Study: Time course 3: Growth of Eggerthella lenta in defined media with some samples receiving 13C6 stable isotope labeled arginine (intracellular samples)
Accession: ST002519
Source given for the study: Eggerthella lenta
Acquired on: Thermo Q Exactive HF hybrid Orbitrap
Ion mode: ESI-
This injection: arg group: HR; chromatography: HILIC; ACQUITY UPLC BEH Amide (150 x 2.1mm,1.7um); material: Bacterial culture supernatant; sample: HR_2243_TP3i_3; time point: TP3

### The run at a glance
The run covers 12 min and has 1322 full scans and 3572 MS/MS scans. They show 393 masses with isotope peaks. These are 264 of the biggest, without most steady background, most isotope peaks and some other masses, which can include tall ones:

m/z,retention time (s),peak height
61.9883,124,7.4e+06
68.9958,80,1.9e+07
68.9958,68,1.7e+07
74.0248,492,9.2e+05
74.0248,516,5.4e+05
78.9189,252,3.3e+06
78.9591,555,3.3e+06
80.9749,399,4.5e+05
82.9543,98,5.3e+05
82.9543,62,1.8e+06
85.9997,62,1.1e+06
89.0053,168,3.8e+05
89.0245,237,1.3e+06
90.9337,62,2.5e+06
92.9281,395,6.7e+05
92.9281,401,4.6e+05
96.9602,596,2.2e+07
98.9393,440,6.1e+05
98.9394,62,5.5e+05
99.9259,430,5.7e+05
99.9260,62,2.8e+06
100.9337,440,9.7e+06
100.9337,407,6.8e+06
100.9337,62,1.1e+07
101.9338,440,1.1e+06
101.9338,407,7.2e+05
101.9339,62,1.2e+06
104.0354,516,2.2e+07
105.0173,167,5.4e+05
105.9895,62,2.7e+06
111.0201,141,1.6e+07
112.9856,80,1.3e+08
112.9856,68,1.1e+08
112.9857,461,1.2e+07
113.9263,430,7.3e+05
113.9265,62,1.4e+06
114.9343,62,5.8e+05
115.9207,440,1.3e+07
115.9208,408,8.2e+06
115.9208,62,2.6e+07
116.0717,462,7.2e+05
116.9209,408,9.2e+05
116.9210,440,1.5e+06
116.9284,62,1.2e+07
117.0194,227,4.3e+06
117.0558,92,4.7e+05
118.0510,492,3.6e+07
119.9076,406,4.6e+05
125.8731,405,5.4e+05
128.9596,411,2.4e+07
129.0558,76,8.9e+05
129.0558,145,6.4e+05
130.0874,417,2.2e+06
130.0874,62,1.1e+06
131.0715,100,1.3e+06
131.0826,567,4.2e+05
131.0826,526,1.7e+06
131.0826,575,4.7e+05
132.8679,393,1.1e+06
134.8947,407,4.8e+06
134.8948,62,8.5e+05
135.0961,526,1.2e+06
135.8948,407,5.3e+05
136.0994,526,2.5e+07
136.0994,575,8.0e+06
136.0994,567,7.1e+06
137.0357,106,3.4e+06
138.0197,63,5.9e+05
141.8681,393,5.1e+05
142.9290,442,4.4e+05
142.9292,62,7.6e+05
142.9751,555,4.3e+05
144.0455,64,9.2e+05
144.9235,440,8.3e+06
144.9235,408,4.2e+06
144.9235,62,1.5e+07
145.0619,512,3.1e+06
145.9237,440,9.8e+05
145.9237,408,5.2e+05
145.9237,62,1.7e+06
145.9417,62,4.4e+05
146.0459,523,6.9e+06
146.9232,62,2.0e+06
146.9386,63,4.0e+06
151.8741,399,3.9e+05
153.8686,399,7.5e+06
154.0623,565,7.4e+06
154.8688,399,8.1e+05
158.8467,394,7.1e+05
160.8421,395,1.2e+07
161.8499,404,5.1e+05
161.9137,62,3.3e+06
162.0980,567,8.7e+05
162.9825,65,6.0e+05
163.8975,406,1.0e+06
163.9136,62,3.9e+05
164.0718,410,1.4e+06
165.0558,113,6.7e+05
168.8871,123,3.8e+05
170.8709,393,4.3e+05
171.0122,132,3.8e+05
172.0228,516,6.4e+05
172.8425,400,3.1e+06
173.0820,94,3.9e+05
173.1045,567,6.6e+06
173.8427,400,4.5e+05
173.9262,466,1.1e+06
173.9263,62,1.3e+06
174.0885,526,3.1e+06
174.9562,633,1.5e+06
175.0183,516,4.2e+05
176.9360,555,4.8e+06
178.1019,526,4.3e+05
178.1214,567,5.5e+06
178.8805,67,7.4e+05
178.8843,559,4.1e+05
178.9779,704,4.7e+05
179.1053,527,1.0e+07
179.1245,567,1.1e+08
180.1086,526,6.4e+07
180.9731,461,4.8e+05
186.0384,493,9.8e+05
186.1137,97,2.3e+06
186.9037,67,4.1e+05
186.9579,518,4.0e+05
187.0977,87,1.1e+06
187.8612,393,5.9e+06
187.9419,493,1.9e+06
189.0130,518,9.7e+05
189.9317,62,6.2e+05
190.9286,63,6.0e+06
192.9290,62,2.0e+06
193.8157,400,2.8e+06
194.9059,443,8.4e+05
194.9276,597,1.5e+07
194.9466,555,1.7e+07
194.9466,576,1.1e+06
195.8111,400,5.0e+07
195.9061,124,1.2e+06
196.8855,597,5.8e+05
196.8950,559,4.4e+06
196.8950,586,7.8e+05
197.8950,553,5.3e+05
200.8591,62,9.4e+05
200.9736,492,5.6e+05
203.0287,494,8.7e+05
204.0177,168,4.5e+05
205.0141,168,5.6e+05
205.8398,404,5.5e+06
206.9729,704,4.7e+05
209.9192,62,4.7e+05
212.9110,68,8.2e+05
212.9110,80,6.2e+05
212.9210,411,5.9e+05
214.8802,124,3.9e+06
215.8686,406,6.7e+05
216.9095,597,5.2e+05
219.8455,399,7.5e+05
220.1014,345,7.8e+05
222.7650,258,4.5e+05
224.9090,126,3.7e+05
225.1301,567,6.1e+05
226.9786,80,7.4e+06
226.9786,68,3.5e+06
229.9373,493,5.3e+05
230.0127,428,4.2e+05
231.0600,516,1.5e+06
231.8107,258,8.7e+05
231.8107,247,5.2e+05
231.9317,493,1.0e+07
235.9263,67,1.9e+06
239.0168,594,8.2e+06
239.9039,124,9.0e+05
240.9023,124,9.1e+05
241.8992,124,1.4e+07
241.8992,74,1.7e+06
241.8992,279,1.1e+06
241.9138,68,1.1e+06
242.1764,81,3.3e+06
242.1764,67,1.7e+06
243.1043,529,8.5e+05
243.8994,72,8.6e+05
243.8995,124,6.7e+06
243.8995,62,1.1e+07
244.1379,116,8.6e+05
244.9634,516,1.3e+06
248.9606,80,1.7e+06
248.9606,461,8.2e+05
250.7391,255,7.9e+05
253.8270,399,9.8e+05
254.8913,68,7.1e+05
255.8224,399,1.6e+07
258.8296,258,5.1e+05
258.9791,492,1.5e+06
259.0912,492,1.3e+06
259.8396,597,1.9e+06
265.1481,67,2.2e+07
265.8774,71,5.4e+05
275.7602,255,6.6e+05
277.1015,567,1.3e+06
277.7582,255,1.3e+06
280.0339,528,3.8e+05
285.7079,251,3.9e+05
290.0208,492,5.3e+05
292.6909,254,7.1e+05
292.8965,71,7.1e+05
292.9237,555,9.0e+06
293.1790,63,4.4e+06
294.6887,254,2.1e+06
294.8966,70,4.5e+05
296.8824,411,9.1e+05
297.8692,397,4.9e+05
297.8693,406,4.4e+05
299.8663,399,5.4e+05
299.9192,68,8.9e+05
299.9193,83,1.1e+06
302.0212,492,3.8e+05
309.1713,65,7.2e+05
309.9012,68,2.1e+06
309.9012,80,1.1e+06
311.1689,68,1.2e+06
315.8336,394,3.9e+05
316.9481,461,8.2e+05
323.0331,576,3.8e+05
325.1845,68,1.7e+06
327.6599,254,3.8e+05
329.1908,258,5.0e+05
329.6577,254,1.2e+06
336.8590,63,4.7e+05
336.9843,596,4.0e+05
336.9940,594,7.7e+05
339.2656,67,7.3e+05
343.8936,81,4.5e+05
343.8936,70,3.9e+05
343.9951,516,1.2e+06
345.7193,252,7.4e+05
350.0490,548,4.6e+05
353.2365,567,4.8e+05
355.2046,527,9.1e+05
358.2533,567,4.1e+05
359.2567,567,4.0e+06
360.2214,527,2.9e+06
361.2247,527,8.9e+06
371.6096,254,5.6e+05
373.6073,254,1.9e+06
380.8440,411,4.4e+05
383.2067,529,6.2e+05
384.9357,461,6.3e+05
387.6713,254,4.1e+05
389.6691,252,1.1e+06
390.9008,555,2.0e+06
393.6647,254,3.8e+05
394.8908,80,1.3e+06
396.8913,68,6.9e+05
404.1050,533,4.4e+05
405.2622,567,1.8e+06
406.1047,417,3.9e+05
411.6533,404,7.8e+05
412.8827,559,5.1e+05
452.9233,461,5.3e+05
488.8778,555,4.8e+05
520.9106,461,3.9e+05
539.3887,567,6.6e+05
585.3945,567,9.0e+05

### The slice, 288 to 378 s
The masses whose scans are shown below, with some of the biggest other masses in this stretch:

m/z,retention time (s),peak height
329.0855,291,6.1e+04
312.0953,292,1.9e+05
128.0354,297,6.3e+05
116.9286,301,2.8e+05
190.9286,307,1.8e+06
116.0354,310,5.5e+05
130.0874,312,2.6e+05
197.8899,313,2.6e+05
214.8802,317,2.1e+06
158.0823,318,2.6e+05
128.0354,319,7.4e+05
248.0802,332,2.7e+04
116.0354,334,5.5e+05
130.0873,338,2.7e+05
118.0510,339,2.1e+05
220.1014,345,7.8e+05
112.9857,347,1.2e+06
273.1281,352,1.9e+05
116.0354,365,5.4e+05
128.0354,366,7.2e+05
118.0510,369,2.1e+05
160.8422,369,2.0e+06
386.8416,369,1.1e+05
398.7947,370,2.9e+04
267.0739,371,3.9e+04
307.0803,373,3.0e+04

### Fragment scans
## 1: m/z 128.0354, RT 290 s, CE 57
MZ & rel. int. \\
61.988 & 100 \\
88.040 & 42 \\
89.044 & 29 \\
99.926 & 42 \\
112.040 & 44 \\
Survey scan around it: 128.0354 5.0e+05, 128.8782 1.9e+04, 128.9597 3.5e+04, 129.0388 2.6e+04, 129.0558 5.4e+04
The ion is C5H6NO3-.

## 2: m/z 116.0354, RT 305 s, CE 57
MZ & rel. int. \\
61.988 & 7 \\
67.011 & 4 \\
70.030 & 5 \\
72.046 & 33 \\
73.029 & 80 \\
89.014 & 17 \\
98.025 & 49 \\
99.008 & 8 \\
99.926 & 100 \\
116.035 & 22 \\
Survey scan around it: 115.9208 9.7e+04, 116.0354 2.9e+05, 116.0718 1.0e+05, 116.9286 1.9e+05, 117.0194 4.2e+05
The ion is C4H6NO3-.
Peaks:
m/z 70.030 C3H4NO- (loss of CH2O2)
m/z 72.046 C3H6NO- (loss of CO2)
m/z 73.029 C3H5O2- (loss of HNCO)
m/z 98.025 C4H4NO2- (loss of H2O)
m/z 99.008 C4H3O3- (loss of NH3)
m/z 116.035 C4H6NO3- (precursor)

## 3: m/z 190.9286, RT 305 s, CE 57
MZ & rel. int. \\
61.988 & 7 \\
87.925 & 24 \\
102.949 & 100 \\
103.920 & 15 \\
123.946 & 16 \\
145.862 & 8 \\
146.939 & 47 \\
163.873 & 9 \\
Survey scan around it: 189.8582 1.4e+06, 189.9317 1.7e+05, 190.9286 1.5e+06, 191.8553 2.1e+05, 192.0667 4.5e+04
Reads as inorganic or metal-containing ion.

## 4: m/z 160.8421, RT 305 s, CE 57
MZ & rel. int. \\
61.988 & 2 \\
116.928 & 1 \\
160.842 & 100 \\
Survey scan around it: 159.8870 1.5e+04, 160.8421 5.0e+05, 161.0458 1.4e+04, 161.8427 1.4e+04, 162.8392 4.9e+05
Reads as inorganic or metal-containing ion. This scan alone may not settle the call.

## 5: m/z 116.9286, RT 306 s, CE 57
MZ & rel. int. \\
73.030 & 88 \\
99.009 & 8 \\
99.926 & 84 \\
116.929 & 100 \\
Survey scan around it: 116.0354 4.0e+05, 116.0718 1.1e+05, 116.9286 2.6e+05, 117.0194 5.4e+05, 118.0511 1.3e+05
No formula scored well. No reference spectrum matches. The spectrum may be mixed.

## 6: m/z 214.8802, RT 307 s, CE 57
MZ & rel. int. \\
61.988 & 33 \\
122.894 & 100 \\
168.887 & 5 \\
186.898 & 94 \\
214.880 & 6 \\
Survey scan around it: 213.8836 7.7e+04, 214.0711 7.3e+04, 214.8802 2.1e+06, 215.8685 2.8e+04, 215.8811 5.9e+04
Reads as inorganic or metal-containing ion.

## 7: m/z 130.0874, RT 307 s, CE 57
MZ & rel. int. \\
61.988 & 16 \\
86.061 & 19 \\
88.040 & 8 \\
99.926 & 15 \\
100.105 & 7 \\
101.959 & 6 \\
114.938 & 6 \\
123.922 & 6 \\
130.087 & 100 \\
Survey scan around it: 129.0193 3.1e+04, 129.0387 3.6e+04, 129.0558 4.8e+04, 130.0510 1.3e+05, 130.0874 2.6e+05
The ion is C6H12NO2-.

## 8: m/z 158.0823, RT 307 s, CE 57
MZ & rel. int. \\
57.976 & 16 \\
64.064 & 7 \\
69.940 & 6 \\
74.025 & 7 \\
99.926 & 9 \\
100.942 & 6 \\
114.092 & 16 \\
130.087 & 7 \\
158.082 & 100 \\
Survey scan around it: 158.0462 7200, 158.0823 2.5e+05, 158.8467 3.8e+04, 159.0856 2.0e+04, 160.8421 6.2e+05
Ion C7H12NO3-, likely [M-H]- of C7H13NO3; structure open.

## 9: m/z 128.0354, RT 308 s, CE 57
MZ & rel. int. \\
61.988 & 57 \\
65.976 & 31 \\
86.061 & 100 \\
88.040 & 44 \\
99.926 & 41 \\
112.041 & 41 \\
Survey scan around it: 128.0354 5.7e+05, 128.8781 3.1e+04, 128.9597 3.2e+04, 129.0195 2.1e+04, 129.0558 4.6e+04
Best ion formula, uncertain: C5H6NO3-. Much of the strong signal is not assigned to this ion.

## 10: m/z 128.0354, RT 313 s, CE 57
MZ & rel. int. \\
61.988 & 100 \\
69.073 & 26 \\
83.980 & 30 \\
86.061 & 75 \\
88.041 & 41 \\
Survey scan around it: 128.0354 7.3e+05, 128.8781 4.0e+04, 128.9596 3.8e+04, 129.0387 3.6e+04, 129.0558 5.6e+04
The ion is C5H6NO3-.

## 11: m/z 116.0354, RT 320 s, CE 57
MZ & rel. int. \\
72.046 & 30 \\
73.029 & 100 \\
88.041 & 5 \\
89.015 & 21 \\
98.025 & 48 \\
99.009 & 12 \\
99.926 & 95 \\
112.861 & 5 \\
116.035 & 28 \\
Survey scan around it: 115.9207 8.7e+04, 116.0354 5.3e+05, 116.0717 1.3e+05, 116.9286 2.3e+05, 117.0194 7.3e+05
The ion is C4H6NO3-.
Peaks:
m/z 72.046 C3H6NO- (loss of CO2)
m/z 73.029 C3H5O2- (loss of HNCO)
m/z 88.041 C3H6NO2- (loss of CO)
m/z 98.025 C4H4NO2- (loss of H2O)
m/z 99.009 C4H3O3- (loss of NH3)
m/z 116.035 C4H6NO3- (precursor)

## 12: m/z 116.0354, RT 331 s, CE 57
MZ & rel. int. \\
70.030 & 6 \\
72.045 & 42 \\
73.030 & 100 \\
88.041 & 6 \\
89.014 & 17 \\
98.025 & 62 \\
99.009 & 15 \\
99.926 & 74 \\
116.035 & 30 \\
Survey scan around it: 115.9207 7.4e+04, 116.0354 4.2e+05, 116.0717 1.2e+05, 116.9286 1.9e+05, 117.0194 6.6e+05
The ion is C4H6NO3-.
Peaks:
m/z 70.030 C3H4NO- (loss of CH2O2)
m/z 72.045 C3H6NO- (loss of CO2)
m/z 73.030 C3H5O2- (loss of HNCO)
m/z 88.041 C3H6NO2- (loss of CO)
m/z 98.025 C4H4NO2- (loss of H2O)
m/z 99.009 C4H3O3- (loss of NH3)
m/z 116.035 C4H6NO3- (precursor)

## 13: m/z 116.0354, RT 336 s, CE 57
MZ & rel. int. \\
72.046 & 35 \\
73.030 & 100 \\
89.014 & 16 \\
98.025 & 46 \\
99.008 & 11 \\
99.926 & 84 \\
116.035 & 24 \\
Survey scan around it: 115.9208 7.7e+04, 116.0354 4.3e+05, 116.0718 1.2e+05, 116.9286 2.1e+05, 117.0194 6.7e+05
The ion is C4H6NO3-.
Peaks:
m/z 72.046 C3H6NO- (loss of CO2)
m/z 73.030 C3H5O2- (loss of HNCO)
m/z 98.025 C4H4NO2- (loss of H2O)
m/z 99.008 C4H3O3- (loss of NH3)
m/z 116.035 C4H6NO3- (precursor)

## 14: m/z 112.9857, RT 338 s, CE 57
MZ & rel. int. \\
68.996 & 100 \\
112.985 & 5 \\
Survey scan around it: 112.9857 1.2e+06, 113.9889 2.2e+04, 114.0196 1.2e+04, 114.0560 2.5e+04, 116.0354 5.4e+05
[M-H]- of C2HF3O2, probably Trifluoroacetic acid, O=C(O)C(F)(F)F. Class: Carboxylic acids and derivatives. This scan alone may not settle the call.
Peaks:
m/z 68.996 CF3- (loss of CO2)
m/z 112.985 C2F3O2- (precursor)
Chance of each structure for C2HF3O2 [M-H]-:
0.72 Trifluoroacetic acid, O=C(O)C(F)(F)F
0.28 other

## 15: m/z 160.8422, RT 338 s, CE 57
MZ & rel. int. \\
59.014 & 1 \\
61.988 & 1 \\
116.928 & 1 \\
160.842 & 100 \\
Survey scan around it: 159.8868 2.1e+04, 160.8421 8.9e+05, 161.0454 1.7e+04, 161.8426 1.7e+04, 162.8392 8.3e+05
Reads as inorganic or metal-containing ion. This scan alone may not settle the call.

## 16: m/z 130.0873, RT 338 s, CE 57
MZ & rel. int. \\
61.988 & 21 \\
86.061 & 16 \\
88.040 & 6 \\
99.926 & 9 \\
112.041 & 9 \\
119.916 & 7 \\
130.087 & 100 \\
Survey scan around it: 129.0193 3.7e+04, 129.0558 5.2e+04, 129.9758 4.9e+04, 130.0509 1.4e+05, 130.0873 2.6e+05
The ion is C6H12NO2-.

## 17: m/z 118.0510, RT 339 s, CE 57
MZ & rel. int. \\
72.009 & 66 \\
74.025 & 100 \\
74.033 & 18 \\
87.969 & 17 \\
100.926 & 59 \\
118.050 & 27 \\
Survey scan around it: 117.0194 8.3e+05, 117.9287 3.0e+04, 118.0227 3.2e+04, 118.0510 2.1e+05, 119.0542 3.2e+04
Mass differences fit C2H6O to 72.009. No formula scored well. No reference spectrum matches.

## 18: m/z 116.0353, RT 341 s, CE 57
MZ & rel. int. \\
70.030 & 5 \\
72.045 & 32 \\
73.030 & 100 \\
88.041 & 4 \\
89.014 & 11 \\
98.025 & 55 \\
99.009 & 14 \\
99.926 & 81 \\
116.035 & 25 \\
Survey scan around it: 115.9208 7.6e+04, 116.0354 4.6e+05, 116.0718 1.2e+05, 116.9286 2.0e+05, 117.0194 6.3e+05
The ion is C4H6NO3-.
Peaks:
m/z 70.030 C3H4NO- (loss of CH2O2)
m/z 72.045 C3H6NO- (loss of CO2)
m/z 73.030 C3H5O2- (loss of HNCO)
m/z 88.041 C3H6NO2- (loss of CO)
m/z 98.025 C4H4NO2- (loss of H2O)
m/z 99.009 C4H3O3- (loss of NH3)
m/z 116.035 C4H6NO3- (precursor)

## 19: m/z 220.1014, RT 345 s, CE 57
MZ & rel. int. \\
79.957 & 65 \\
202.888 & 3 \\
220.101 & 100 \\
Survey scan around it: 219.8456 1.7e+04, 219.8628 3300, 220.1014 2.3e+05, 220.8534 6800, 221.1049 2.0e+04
Ion C9H18NO3S-, likely [M-H]- of C9H19NO3S; structure open.
Chance of each structure for C9H19NO3S [M-H]-:
0.46 CAPS, O=S(=O)(O)CCCNC1CCCCC1
0.07 C[N+]1(CCCS(=O)(=O)[O-])CCCCC1
0.47 other

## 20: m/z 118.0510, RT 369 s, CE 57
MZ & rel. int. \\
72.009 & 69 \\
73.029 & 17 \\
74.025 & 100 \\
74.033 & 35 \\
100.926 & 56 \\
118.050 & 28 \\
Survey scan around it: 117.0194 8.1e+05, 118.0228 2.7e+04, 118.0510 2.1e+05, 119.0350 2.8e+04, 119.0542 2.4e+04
[M-H]- of C4H9NO3, probably threonine, CC(O)C(N)C(=O)O.
Peaks:
m/z 72.009 C2H2NO2- (loss of C2H6O)
m/z 73.029 C3H5O2- (loss of CH3NO)
m/z 74.025 C2H4NO2- glycinate
m/z 118.050 C4H8NO3- (precursor)
Chance of each structure for C4H9NO3 [M-H]-:
0.88 threonine, CC(O)C(N)C(=O)O
0.04 2,3-dihydroxybutanamide, CC(O)C(O)C(N)=O
0.08 other

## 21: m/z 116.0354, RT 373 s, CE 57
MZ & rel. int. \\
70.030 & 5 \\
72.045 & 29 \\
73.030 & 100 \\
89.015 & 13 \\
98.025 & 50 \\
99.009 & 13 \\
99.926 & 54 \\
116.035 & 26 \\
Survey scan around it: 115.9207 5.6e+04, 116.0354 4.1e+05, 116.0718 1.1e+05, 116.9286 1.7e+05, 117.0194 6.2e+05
The ion is C4H6NO3-.
Peaks:
m/z 70.030 C3H4NO- (loss of CH2O2)
m/z 72.045 C3H6NO- (loss of CO2)
m/z 73.030 C3H5O2- (loss of HNCO)
m/z 98.025 C4H4NO2- (loss of H2O)
m/z 99.009 C4H3O3- (loss of NH3)
m/z 116.035 C4H6NO3- (precursor)

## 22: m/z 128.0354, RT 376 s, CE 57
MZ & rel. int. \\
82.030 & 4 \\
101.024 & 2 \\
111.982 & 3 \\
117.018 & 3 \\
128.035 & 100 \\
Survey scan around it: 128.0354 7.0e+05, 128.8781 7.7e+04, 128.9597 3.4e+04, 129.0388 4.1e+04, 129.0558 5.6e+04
The ion is C5H6NO3-.
Peaks:
m/z 82.030 C4H4NO- (loss of CH2O2)
m/z 101.024 C4H5O3- (loss of HCN)
m/z 128.035 C5H6NO3- (precursor)

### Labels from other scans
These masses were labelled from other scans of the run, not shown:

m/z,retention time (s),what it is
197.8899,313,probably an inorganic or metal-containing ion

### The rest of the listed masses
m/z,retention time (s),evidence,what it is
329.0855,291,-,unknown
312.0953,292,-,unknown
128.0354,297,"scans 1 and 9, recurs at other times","C5H6NO3- (perhaps background, or a peak's tail)"
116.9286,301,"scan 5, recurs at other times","unknown (perhaps background, or a peak's tail)"
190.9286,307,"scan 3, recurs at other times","probably an inorganic or metal-containing ion (perhaps background, or a peak's tail)"
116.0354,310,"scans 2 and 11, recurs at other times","C4H6NO3- (perhaps background, or a peak's tail)"
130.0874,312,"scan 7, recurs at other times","probably C6H12NO2- (perhaps background, or a peak's tail)"
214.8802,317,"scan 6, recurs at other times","probably an inorganic or metal-containing ion (perhaps background, or a peak's tail)"
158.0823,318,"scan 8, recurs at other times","probably C7H13NO3 [M-H]- (perhaps background, or a peak's tail)"
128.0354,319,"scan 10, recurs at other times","C5H6NO3- (perhaps background, or a peak's tail)"
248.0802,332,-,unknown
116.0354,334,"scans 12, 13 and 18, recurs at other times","C4H6NO3- (perhaps background, or a peak's tail)"
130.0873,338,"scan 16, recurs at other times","probably C6H12NO2- (perhaps background, or a peak's tail)"
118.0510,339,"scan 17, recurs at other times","unknown (perhaps background, or a peak's tail)"
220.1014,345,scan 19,probably C9H19NO3S [M-H]-
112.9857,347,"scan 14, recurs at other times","likely Trifluoroacetic acid, C2HF3O2 [M-H]-, usually a lab contaminant (perhaps background, or a peak's tail)"
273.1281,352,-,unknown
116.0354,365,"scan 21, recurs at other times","C4H6NO3- (perhaps background, or a peak's tail)"
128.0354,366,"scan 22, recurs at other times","C5H6NO3- (perhaps background, or a peak's tail)"
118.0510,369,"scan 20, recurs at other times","likely threonine, C4H9NO3 [M-H]- (perhaps background, or a peak's tail)"
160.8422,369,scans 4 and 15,probably an inorganic or metal-containing ion
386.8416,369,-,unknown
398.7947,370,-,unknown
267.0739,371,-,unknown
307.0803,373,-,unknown